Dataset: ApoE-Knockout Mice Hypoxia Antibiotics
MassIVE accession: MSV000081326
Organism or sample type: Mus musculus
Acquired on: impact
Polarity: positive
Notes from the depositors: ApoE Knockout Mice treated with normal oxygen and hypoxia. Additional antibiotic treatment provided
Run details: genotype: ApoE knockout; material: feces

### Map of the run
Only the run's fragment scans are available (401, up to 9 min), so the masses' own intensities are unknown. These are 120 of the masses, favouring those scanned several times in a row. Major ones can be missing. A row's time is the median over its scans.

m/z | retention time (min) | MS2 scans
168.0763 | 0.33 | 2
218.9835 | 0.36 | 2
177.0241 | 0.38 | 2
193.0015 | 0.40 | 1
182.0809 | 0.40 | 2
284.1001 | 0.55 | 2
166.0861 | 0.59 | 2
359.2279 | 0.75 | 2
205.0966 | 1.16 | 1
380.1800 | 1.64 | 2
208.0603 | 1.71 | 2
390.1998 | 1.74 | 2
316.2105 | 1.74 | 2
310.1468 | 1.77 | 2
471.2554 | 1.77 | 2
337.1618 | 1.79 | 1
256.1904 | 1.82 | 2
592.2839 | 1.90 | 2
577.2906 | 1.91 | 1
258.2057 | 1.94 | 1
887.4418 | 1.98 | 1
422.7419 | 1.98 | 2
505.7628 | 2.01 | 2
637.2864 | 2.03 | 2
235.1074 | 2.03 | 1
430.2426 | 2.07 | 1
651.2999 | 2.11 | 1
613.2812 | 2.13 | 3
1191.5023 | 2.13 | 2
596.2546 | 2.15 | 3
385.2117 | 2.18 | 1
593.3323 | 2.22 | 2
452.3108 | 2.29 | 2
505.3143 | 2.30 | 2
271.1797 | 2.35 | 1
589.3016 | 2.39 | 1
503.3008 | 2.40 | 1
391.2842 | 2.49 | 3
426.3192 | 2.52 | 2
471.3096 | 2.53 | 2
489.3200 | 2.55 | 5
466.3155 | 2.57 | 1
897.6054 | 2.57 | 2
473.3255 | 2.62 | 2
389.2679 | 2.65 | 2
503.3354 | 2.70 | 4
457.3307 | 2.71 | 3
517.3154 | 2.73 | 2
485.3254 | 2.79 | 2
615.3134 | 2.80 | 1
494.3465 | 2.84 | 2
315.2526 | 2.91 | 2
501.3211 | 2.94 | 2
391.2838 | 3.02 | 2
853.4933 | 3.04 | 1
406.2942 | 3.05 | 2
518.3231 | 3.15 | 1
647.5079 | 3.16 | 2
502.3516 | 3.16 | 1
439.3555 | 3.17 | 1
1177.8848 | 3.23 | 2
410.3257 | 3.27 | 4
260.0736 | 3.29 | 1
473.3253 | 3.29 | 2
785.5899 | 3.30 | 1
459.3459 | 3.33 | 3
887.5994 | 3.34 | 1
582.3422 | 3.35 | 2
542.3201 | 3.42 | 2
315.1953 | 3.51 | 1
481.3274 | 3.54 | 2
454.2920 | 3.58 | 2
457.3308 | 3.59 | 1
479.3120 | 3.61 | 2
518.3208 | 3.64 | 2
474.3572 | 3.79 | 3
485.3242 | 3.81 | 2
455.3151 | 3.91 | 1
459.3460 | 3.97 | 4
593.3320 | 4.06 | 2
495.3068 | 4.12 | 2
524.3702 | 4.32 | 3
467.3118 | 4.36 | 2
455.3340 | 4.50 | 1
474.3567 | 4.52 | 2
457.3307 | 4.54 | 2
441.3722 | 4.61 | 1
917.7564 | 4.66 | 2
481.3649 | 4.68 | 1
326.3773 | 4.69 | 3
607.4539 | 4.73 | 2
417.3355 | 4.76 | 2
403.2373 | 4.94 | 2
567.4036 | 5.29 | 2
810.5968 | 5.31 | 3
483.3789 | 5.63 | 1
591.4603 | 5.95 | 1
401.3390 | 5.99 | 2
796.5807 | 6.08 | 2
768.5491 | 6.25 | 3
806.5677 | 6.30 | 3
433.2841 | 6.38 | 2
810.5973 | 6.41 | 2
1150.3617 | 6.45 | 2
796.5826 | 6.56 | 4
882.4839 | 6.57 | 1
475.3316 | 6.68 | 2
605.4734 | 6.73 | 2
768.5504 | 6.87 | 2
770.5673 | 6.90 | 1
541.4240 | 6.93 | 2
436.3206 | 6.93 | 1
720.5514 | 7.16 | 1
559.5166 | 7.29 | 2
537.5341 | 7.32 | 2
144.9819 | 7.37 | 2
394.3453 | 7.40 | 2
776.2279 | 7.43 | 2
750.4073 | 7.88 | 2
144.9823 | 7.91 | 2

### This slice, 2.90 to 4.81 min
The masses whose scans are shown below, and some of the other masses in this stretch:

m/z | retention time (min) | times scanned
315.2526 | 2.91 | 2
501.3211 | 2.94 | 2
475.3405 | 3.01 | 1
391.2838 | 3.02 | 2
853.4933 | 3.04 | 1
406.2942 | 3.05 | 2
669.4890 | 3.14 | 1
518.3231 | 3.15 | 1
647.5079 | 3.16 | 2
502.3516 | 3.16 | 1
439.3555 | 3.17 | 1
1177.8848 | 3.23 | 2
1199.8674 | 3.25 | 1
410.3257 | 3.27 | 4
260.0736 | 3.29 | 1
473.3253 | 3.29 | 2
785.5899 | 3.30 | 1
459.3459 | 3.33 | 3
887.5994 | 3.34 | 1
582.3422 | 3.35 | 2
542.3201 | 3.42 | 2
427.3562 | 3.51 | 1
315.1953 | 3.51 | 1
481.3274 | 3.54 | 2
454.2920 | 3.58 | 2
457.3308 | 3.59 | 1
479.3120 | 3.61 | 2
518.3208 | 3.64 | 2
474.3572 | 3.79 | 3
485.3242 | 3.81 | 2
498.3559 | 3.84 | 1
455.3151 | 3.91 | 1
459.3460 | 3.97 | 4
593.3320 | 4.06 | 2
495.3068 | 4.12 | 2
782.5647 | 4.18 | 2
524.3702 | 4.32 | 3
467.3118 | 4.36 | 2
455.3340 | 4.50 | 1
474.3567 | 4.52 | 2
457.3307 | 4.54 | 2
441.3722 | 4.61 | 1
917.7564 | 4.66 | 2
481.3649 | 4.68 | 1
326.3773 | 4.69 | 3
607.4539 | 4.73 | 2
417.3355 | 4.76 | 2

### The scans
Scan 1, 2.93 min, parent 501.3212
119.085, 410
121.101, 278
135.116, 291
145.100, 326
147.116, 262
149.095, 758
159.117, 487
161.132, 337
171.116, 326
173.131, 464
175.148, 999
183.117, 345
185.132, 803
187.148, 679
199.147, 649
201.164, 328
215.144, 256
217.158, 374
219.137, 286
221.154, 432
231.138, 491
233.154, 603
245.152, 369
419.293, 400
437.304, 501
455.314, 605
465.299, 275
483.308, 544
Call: Ion formula C30H45O6+; adduct and structure open. Confidence 1.00.
Annotated peaks:
- 119.085 C9H11+
- 121.101 C9H13+
- 135.116 C10H15+
- 145.100 C11H13+
- 147.116 C11H15+
- 149.095 C10H13O+
- 159.117 C12H15+
- 161.132 C12H17+
- 171.116 C13H15+
- 175.148 C13H19+
- 183.117 C14H15+
- 185.132 C14H17+
- 187.148 C14H19+
- 199.147 C15H19+
- 201.164 C15H21+
- 215.144 C15H19O+
- 217.158 C15H21O+
- 219.137 C14H19O2+
- 221.154 C14H21O2+
- 231.138 C15H19O2+
- 233.154 C15H21O2+
- 245.152 C16H21O2+
- 419.293 C29H39O2+
- 437.304 C29H41O3+ loss of CH2O2 + H2O
- 455.314 C29H43O4+ loss of CH2O2
- 465.299 C30H41O4+ loss of 2 H2O
- 483.308 C30H43O5+ loss of H2O

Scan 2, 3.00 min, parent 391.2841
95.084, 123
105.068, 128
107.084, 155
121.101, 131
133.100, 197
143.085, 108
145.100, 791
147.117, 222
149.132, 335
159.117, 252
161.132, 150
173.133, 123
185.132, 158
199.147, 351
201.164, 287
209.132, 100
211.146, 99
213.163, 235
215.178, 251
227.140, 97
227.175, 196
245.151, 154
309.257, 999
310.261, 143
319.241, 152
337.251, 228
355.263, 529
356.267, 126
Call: Putatively 12-Ketolithocholic acid (C24H38O4, [M+H]+): C12CCC3C(CC(=O)C4(C)C(C(C)CCC(=O)O)CCC34)C1(C)CCC(O)C2 Stereochemistry is not determined. Compound class: Lipids and lipid-like molecules / Steroids and steroid derivatives.
Annotated peaks:
- 121.101 C9H13+
- 145.100 C11H13+
- 147.117 C11H15+
- 149.132 C11H17+
- 159.117 C12H15+
- 161.132 C12H17+
- 173.133 C13H17+
- 185.132 C14H17+
- 199.147 C15H19+
- 201.164 C15H21+
- 209.132 C16H17+
- 213.163 C16H21+
- 309.257 C23H33+
- 319.241 C24H31+
- 337.251 C24H33O+ loss of 3 H2O
- 355.263 C24H35O2+ loss of 2 H2O

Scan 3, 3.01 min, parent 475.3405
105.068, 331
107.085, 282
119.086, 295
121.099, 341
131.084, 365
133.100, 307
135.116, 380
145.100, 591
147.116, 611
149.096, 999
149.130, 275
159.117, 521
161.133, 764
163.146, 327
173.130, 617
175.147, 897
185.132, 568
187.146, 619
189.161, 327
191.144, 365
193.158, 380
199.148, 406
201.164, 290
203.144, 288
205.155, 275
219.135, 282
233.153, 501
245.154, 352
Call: Likely formula C29H46O5 ([M+H]+, ion C29H47O5+). Confidence 0.84.
Annotated peaks:
- 107.085 C8H11+
- 119.086 C9H11+
- 133.100 C10H13+
- 145.100 C11H13+
- 149.096 C10H13O+
- 159.117 C12H15+
- 161.133 C12H17+
- 175.147 C13H19+
- 185.132 C14H17+
- 191.144 C13H19O+
- 193.158 C13H21O+
- 199.148 C15H19+
- 201.164 C15H21+
- 203.144 C14H19O+
- 233.153 C15H21O2+
- 245.154 C16H21O2+

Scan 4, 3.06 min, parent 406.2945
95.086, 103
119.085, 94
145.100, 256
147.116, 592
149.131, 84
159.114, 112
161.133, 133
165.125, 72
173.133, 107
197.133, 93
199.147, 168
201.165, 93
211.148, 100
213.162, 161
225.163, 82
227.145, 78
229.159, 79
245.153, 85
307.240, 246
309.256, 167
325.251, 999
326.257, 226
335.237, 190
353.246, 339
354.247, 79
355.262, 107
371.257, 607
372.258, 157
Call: Likely formula C24H36O4 ([M+NH4]+, ion C24H40NO4+). Confidence 0.95. Class: Steroids and steroid derivatives.
Structure candidates for C24H36O4 [M+NH4]+, most likely first:
- 3,12-Diketocholanic acid, CC(CCC(=O)O)C1CCC2C3CCC4CC(=O)CCC4(C)C3CC(=O)C12C (0.45)
- 3,7-Diketocholanic acid, CC(CCC(=O)O)C1CCC2C3C(=O)CC4CC(=O)CCC4(C)C3CCC12C (0.07)
- something else (0.48)
Annotated peaks:
- 95.086 C7H11+
- 119.085 C9H11+
- 145.100 C11H13+
- 147.116 C11H15+
- 149.131 C11H17+
- 161.133 C12H17+
- 173.133 C13H17+
- 197.133 C15H17+
- 199.147 C15H19+
- 201.165 C15H21+
- 211.148 C16H19+
- 213.162 C16H21+
- 229.159 C16H21O+
- 245.153 C16H21O2+
- 307.240 C23H31+
- 309.256 C23H33+
- 325.251 C23H33O+
- 335.237 C24H31O+
- 353.246 C24H33O2+ loss of 2 H2O + NH3
- 371.257 C24H35O3+ loss of H2O + NH3

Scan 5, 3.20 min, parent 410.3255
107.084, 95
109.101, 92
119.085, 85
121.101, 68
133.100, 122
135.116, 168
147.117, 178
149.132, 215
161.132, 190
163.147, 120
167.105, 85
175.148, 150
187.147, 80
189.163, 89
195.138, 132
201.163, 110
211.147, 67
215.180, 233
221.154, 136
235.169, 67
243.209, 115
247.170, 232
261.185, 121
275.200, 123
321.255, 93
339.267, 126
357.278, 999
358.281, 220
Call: Formula C24H40O4, ion [M+NH4]+. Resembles Deoxycholic acid (C1CC2C3CCC4CC(O)CCC4(C)C3CC(O)C2(C)C1C(C)CCC(=O)O) but not peak for peak; possibly an isomer. The isomer ChenoDeoxyCholic acid (CC(CCC(=O)O)C1CCC2C3C(O)CC4CC(O)CCC4(C)C3CCC12C) fits about as well. (Lipids and lipid-like molecules / Steroids and steroid derivatives).
Annotated peaks:
- 109.101 C8H13+
- 119.085 C9H11+
- 121.101 C9H13+
- 133.100 C10H13+
- 135.116 C10H15+
- 147.117 C11H15+
- 149.132 C11H17+
- 161.132 C12H17+
- 163.147 C12H19+
- 175.148 C13H19+
- 187.147 C14H19+
- 189.163 C14H21+
- 195.138 C12H19O2+
- 201.163 C15H21+
- 215.180 C16H23+
- 221.154 C14H21O2+
- 321.255 C24H33+
- 339.267 C24H35O+
- 357.278 C24H37O2+ loss of 2 H2O + NH3

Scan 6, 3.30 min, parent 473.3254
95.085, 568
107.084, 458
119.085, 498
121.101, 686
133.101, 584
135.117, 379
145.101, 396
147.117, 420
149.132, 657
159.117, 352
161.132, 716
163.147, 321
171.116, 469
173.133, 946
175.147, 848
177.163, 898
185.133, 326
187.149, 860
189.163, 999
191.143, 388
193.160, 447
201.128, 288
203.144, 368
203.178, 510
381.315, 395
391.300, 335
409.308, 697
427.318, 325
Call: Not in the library, but it fragments like a known compound (C=C(C)C1CCC2(C(=O)O)CCC3(C)C(CCC4C5(C)CCC(=O)C(C)(C)C5C(O)CC43C)C12) offset by +1.9793 = +O -CH2. So [M+H]+ of C29H44O5. The formula is firmer than the structure.
Annotated peaks:
- 95.085 C7H11+
- 119.085 C9H11+
- 121.101 C9H13+
- 133.101 C10H13+
- 135.117 C10H15+
- 145.101 C11H13+
- 147.117 C11H15+
- 149.132 C11H17+
- 159.117 C12H15+
- 161.132 C12H17+
- 163.147 C12H19+
- 171.116 C13H15+
- 173.133 C13H17+
- 175.147 C13H19+
- 177.163 C13H21+
- 185.133 C14H17+
- 187.149 C14H19+
- 189.163 C14H21+
- 191.143 C13H19O+
- 193.160 C13H21O+
- 201.128 C14H17O+
- 203.144 C14H19O+
- 391.300 C28H39O+
- 409.308 C28H41O2+ loss of CH2O2 + H2O

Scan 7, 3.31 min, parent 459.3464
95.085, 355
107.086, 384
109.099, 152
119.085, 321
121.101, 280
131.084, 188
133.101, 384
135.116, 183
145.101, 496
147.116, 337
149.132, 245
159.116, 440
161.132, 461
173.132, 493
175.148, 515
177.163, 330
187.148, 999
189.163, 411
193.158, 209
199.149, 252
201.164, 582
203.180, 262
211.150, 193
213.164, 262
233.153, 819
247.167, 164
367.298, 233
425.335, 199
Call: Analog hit: Machaerogenin | CC1(CO)CC2C3=CCC4C5(C)CCC(O)C(C)(C)C5CCC4(C)C3(C)CCC23CC1OC3=O | [M+H]+ | delta -12.0000 | -C. Formula C29H46O4, [M+H]+. Treat the relationship as a lead only.
Annotated peaks:
- 95.085 C7H11+
- 107.086 C8H11+
- 119.085 C9H11+
- 121.101 C9H13+
- 133.101 C10H13+
- 145.101 C11H13+
- 147.116 C11H15+
- 149.132 C11H17+
- 159.116 C12H15+
- 161.132 C12H17+
- 173.132 C13H17+
- 175.148 C13H19+
- 177.163 C13H21+
- 187.148 C14H19+
- 189.163 C14H21+
- 193.158 C13H21O+
- 199.149 C15H19+
- 201.164 C15H21+
- 203.180 C15H23+
- 233.153 C15H21O2+

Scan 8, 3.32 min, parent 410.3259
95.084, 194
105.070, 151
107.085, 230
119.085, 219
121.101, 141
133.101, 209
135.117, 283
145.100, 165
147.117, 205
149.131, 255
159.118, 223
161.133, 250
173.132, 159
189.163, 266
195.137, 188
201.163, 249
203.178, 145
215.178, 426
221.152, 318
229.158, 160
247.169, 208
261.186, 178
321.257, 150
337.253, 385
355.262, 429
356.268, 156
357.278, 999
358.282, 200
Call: [M+NH4]+ of C24H40O4. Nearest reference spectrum Deoxycholic acid, CC(CCC(=O)O)C1CCC2C3CCC4CC(O)CCC4(C)C3CC(O)C12C; the fit is partial, so an isomer is as likely. Class: Steroids and steroid derivatives.
Annotated peaks:
- 105.070 C8H9+
- 107.085 C8H11+
- 119.085 C9H11+
- 121.101 C9H13+
- 133.101 C10H13+
- 135.117 C10H15+
- 145.100 C11H13+
- 147.117 C11H15+
- 161.133 C12H17+
- 173.132 C13H17+
- 189.163 C14H21+
- 195.137 C12H19O2+
- 201.163 C15H21+
- 215.178 C16H23+
- 321.257 C24H33+
- 357.278 C24H37O2+ loss of 2 H2O + NH3

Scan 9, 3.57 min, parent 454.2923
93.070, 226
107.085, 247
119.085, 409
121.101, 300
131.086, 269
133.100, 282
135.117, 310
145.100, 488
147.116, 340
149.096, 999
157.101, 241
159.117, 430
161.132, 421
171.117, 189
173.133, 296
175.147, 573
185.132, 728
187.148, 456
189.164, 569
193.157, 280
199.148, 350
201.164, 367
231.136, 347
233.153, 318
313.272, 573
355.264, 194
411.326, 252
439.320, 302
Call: [M+H]+ of LPE 16:0, C21H44NO7P (rule-based lipid annotation).
Annotated peaks:
- 93.070 C7H9+
- 107.085 C8H11+
- 119.085 C9H11+
- 121.101 C9H13+
- 131.086 C10H11+
- 135.117 C10H15+
- 145.100 C11H13+
- 147.116 C11H15+
- 149.096 C10H13O+
- 157.101 C12H13+
- 159.117 C12H15+
- 161.132 C12H17+
- 171.117 C13H15+
- 173.133 C13H17+
- 175.147 C13H19+
- 185.132 C14H17+
- 187.148 C14H19+
- 189.164 C14H21+
- 199.148 C15H19+
- 201.164 C15H21+
- 231.136 C15H19O2+
- 233.153 C15H21O2+
- 313.272 C19H37O3+

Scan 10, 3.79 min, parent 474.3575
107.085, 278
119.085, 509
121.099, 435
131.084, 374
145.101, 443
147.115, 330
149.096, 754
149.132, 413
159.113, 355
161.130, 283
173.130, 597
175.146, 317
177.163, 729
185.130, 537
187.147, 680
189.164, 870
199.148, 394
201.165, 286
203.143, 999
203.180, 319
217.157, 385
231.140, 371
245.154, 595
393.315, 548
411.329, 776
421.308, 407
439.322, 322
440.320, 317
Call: Likely formula C29H44O4 ([M+NH4]+, ion C29H48NO4+). Confidence 0.95.
Structure candidates for C29H44O4 [M+NH4]+, most likely first:
- CC(C)=CCCC1=C2C(CC3(C)C2CC(O)C2C4(C)CCC(O)C(C)C4CCC23C)OC1=O (0.06)
- 30-Norhederagenin, C=C1CCC2(C(=O)O)CCC3(C)C(=CCC4C5(C)CCC(O)C(C)(CO)C5CCC43C)C2C1 (0.03)
- CC1CCCC2(C(=O)O)CCC3(C)C(=CCC4C5(C)CC(=O)C(O)C(C)(C)C5CCC43C)C12 (0.03)
- something else (0.88)
Annotated peaks:
- 107.085 C8H11+
- 119.085 C9H11+
- 145.101 C11H13+
- 149.096 C10H13O+
- 149.132 C11H17+
- 177.163 C13H21+
- 189.164 C14H21+
- 199.148 C15H19+
- 203.143 C14H19O+
- 203.180 C15H23+
- 245.154 C16H21O2+
- 393.315 C28H41O+
- 421.308 C29H41O2+ loss of 2 H2O + NH3
- 439.322 C29H43O3+ loss of H2O + NH3

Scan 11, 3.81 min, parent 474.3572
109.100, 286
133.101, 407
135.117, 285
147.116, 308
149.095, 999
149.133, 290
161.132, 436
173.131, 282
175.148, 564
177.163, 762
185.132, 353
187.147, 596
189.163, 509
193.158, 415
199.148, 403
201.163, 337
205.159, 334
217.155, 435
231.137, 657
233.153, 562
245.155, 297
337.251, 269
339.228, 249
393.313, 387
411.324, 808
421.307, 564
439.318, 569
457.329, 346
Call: Ion formula C29H48NO4+; adduct and structure open. Confidence 1.00.
Annotated peaks:
- 109.100 C8H13+
- 133.101 C10H13+
- 135.117 C10H15+
- 147.116 C11H15+
- 149.095 C10H13O+
- 149.133 C11H17+
- 161.132 C12H17+
- 173.131 C13H17+
- 175.148 C13H19+
- 177.163 C13H21+
- 185.132 C14H17+
- 187.147 C14H19+
- 189.163 C14H21+
- 193.158 C13H21O+
- 199.148 C15H19+
- 201.163 C15H21+
- 205.159 C14H21O+
- 231.137 C15H19O2+
- 233.153 C15H21O2+
- 245.155 C16H21O2+
- 393.313 C28H41O+
- 411.324 C28H43O2+ loss of CH5NO2
- 439.318 C29H43O3+ loss of H2O + NH3
- 457.329 C29H45O4+ loss of NH3

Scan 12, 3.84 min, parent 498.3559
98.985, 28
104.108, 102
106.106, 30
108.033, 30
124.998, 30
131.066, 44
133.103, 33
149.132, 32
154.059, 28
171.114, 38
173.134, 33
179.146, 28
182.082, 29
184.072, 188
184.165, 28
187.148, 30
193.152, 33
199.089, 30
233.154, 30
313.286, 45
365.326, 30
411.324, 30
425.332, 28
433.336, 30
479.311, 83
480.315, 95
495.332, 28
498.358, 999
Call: Tentative composition C24H53NO7P+.

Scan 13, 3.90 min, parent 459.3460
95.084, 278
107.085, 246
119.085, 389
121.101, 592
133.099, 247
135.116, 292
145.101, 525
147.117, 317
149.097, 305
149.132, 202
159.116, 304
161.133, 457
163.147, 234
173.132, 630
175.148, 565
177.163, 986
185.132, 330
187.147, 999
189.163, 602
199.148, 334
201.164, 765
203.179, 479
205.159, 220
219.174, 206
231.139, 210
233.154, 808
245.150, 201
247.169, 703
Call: Ion formula C29H47O4+; adduct and structure open. Confidence 1.00. Class: Prenol lipids.
Annotated peaks:
- 107.085 C8H11+
- 119.085 C9H11+
- 121.101 C9H13+
- 135.116 C10H15+
- 145.101 C11H13+
- 147.117 C11H15+
- 149.132 C11H17+
- 159.116 C12H15+
- 161.133 C12H17+
- 163.147 C12H19+
- 173.132 C13H17+
- 175.148 C13H19+
- 177.163 C13H21+
- 185.132 C14H17+
- 187.147 C14H19+
- 189.163 C14H21+
- 199.148 C15H19+
- 201.164 C15H21+
- 203.179 C15H23+
- 205.159 C14H21O+
- 219.174 C15H23O+
- 231.139 C15H19O2+
- 233.154 C15H21O2+
- 247.169 C16H23O2+

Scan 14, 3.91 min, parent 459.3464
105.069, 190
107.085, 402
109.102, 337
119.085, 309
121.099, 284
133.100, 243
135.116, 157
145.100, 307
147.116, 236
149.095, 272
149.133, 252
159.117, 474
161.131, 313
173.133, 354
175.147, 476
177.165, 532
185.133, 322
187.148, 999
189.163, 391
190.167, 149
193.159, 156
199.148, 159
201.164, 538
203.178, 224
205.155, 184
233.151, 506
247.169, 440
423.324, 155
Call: Likely formula C29H46O4 ([M+H]+, ion C29H47O4+). Confidence 0.96. Class: Prenol lipids.
Annotated peaks:
- 105.069 C8H9+
- 107.085 C8H11+
- 109.102 C8H13+
- 119.085 C9H11+
- 133.100 C10H13+
- 135.116 C10H15+
- 145.100 C11H13+
- 147.116 C11H15+
- 149.133 C11H17+
- 159.117 C12H15+
- 173.133 C13H17+
- 175.147 C13H19+
- 185.133 C14H17+
- 187.148 C14H19+
- 189.163 C14H21+
- 193.159 C13H21O+
- 199.148 C15H19+
- 201.164 C15H21+
- 203.178 C15H23+
- 247.169 C16H23O2+
- 423.324 C29H43O2+ loss of 2 H2O

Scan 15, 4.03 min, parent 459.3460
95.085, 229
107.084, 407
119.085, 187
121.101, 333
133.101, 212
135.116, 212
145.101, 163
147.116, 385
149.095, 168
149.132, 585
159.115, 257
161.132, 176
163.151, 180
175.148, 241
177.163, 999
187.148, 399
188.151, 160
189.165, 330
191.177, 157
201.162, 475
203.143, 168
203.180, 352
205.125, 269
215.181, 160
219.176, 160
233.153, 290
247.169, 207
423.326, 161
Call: Likely formula C29H46O4 ([M+H]+, ion C29H47O4+). Confidence 0.95. Class: Prenol lipids.
Annotated peaks:
- 95.085 C7H11+
- 119.085 C9H11+
- 121.101 C9H13+
- 133.101 C10H13+
- 135.116 C10H15+
- 145.101 C11H13+
- 147.116 C11H15+
- 149.095 C10H13O+
- 149.132 C11H17+
- 161.132 C12H17+
- 175.148 C13H19+
- 177.163 C13H21+
- 187.148 C14H19+
- 201.162 C15H21+
- 203.143 C14H19O+
- 203.180 C15H23+
- 233.153 C15H21O2+
- 247.169 C16H23O2+
- 423.326 C29H43O2+ loss of 2 H2O

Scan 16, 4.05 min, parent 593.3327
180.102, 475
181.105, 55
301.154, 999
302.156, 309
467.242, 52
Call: Likely formula C33H44N4O6 ([M+H]+, ion C33H45N4O6+). Confidence 0.96. Class: Tetrapyrroles and derivatives.
Structure candidates for C33H44N4O6 [M+H]+, most likely first:
- Urobilinogen, CCC1=C(C)C(Cc2[nH]c(Cc3[nH]c(CC4NC(=O)C(C)=C4CC)c(C)c3CCC(=O)O)c(CCC(=O)O)c2C)NC1=O (0.45)
- something else (0.55)
Annotated peaks:
- 180.102 C10H14NO2+
- 301.154 C17H21N2O3+
- 467.242 C28H35O6+

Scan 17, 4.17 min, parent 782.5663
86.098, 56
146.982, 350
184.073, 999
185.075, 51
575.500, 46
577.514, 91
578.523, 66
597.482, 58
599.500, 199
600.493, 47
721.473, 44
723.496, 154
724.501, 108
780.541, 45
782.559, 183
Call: Ion formula C42H82NNaO8P+; adduct and structure open. Confidence 0.97. Class: Glycerophospholipids.
Annotated peaks:
- 146.982 C2H5NaO4P+
- 600.493 C36H67NNaO4+
- 723.496 C39H73NaO8P+ loss of C3H9N
- 782.559 precursor

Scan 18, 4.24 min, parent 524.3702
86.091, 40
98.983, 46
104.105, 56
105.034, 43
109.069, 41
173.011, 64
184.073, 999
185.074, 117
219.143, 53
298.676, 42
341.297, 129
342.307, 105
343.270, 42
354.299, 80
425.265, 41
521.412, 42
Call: Ion formula C26H55NO7P+; adduct and structure open. Confidence 1.00. Class: Glycerophospholipids.
Annotated peaks:
- 98.983 H4O4P+
- 105.034 C7H5O+
- 184.073 C5H15NO4P+
- 354.299 C21H40NO3+
- 425.265 C20H42O7P+ loss of C6H13N

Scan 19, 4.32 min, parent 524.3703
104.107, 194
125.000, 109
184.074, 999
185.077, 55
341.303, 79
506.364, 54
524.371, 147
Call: [M+H]+ of LPC 18:0, C26H54NO7P (rule-based lipid annotation).
Annotated peaks:
- 104.107 C5H14NO+
- 125.000 C2H6O4P+
- 184.074 C5H15NO4P+
- 524.371 precursor

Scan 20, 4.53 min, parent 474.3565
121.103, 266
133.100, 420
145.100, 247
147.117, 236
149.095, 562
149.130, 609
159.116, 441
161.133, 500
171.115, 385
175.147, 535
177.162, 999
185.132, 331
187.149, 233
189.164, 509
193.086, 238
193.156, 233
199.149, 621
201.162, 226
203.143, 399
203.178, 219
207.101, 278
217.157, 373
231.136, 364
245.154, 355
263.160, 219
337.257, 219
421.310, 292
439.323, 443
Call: Likely formula C29H44O4 ([M+NH4]+, ion C29H48NO4+). Confidence 0.93.
Structure candidates for C29H44O4 [M+NH4]+, most likely first:
- CC(C)=CCCC1=C2C(CC3(C)C2CC(O)C2C4(C)CCC(O)C(C)C4CCC23C)OC1=O (0.13)
- CC12CCC(C(=O)O)CC1C1=CC(=O)C3C4(C)CCC(O)C(C)(C)C4CCC3(C)C1(C)CC2 (0.05)
- something else (0.82)
Annotated peaks:
- 147.117 C11H15+
- 159.116 C12H15+
- 161.133 C12H17+
- 175.147 C13H19+
- 185.132 C14H17+
- 189.164 C14H21+
- 193.086 C11H13O3+
- 199.149 C15H19+
- 203.143 C14H19O+
- 203.178 C15H23+
- 207.101 C12H15O3+
- 245.154 C16H21O2+
- 421.310 C29H41O2+ loss of 2 H2O + NH3
- 439.323 C29H43O3+ loss of H2O + NH3

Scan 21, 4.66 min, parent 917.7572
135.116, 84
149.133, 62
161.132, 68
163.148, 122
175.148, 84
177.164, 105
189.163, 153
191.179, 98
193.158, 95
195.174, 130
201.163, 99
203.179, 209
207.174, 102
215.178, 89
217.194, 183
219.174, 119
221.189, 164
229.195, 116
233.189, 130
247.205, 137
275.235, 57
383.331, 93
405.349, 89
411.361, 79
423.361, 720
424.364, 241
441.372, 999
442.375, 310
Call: Ion formula C60H101O6+; adduct and structure open. Confidence 0.97. Class: Prenol lipids.
Annotated peaks:
- 149.133 C11H17+
- 161.132 C12H17+
- 163.148 C12H19+
- 175.148 C13H19+
- 177.164 C13H21+
- 189.163 C14H21+
- 191.179 C14H23+
- 193.158 C13H21O+
- 195.174 C13H23O+
- 201.163 C15H21+
- 203.179 C15H23+
- 207.174 C14H23O+
- 215.178 C16H23+
- 217.194 C16H25+
- 219.174 C15H23O+
- 221.189 C15H25O+
- 229.195 C17H25+
- 233.189 C16H25O+
- 247.205 C17H27O+
- 383.331 C27H43O+
- 405.349 C30H45+
- 411.361 C29H47O+
- 423.361 C30H47O+
- 441.372 C30H49O2+

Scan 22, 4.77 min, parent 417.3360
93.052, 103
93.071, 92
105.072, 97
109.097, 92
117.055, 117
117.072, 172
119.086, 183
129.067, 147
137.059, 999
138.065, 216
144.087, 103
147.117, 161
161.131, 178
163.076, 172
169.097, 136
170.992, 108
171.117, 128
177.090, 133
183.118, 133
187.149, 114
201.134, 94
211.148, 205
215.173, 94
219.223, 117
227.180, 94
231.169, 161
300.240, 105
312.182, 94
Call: Ion formula C27H45O3+; adduct and structure open. Confidence 0.98.
Structure candidates for C27H44O3 [M+H]+, most likely first:
- Calcitriol, C=C1C(=CC=C2CCCC3(C)C2CCC3C(C)CCCC(C)(C)O)CC(O)CC1O (0.46)
- Tacalcitol, C=C1C(=CC=C2CCCC3(C)C2CCC3C(C)CCC(O)C(C)C)CC(O)CC1O (0.20)
- something else (0.34)
Annotated peaks:
- 93.071 C7H9+
- 117.055 C5H9O3+
- 119.086 C9H11+
- 137.059 C8H9O2+
- 147.117 C11H15+
- 161.131 C12H17+
- 171.117 C13H15+
- 177.090 C11H13O2+
- 183.118 C14H15+
- 211.148 C16H19+
- 227.180 C17H23+

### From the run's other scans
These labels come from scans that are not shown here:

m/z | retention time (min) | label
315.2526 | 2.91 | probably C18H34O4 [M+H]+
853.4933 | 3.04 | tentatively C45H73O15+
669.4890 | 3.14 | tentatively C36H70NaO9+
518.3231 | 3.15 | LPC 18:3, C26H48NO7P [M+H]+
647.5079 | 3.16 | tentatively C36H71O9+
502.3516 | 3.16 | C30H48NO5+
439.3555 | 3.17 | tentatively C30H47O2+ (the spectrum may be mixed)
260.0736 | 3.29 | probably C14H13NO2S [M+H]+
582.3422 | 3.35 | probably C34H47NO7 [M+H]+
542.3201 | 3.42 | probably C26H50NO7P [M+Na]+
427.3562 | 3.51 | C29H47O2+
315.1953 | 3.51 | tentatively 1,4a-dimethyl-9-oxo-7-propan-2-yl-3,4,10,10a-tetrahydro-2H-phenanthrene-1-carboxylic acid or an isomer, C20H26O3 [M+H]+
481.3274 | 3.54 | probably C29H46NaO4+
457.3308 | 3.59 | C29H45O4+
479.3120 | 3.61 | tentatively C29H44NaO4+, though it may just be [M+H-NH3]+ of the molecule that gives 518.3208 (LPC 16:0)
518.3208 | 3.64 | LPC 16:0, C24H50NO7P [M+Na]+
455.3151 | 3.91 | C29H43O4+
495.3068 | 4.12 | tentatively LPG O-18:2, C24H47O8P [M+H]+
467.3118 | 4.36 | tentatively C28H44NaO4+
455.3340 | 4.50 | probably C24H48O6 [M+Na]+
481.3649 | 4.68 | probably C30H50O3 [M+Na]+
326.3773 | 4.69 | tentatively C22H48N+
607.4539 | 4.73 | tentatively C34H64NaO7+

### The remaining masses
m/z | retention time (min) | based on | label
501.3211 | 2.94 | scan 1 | C30H45O6+
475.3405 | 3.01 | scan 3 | probably C29H46O5 [M+H]+
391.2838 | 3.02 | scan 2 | putatively 12-Ketolithocholic acid, C24H38O4 [M+H]+
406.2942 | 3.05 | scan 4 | probably C24H36O4 [M+NH4]+
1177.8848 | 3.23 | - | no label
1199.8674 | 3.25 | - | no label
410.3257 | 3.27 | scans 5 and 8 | tentatively Deoxycholic acid or an isomer, C24H40O4 [M+NH4]+
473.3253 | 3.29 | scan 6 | probably C29H44O5 [M+H]+
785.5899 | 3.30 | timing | probably [2M+H]+ of the molecule that gives 410.3257 (tentatively Deoxycholic acid or an isomer)
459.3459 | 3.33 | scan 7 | probably C29H46O4 [M+H]+
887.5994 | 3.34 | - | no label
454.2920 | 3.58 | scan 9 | LPE 16:0, C21H44NO7P [M+H]+
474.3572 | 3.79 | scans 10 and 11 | probably C29H44O4 [M+NH4]+
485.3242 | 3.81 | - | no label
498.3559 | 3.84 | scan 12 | tentatively C24H53NO7P+
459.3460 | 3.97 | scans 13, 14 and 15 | probably C29H46O4 [M+H]+
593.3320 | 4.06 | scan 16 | probably C33H44N4O6 [M+H]+
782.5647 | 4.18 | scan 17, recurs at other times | C42H82NNaO8P+ (perhaps background, or a peak's tail)
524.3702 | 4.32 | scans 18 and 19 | LPC 18:0, C26H54NO7P [M+H]+
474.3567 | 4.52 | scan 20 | probably C29H44O4 [M+NH4]+
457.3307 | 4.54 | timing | probably [M+H]+ of the molecule that gives 474.3567 (C29H44O4)
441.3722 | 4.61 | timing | probably [M+H-H2O]+ of the molecule that gives 481.3649 (C30H50O3)
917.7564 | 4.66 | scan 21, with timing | probably [2M+H]+ of the molecule that gives 481.3649 (C30H50O3)
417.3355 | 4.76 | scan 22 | C27H45O3+

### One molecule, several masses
- At 3.27 min, 2 masses probably come from one molecule, tentatively Deoxycholic acid or an isomer (C24H40O4): 410.3257 [M+NH4]+ and 785.5899 [2M+H]+.
- At 4.52 min, 2 masses probably come from one molecule, C29H44O4: 474.3567 [M+NH4]+ and 457.3307 [M+H]+.
- At 4.68 min, 3 masses probably come from one molecule, C30H50O3: 481.3649 [M+Na]+, 441.3722 [M+H-H2O]+ and 917.7564 [2M+H]+.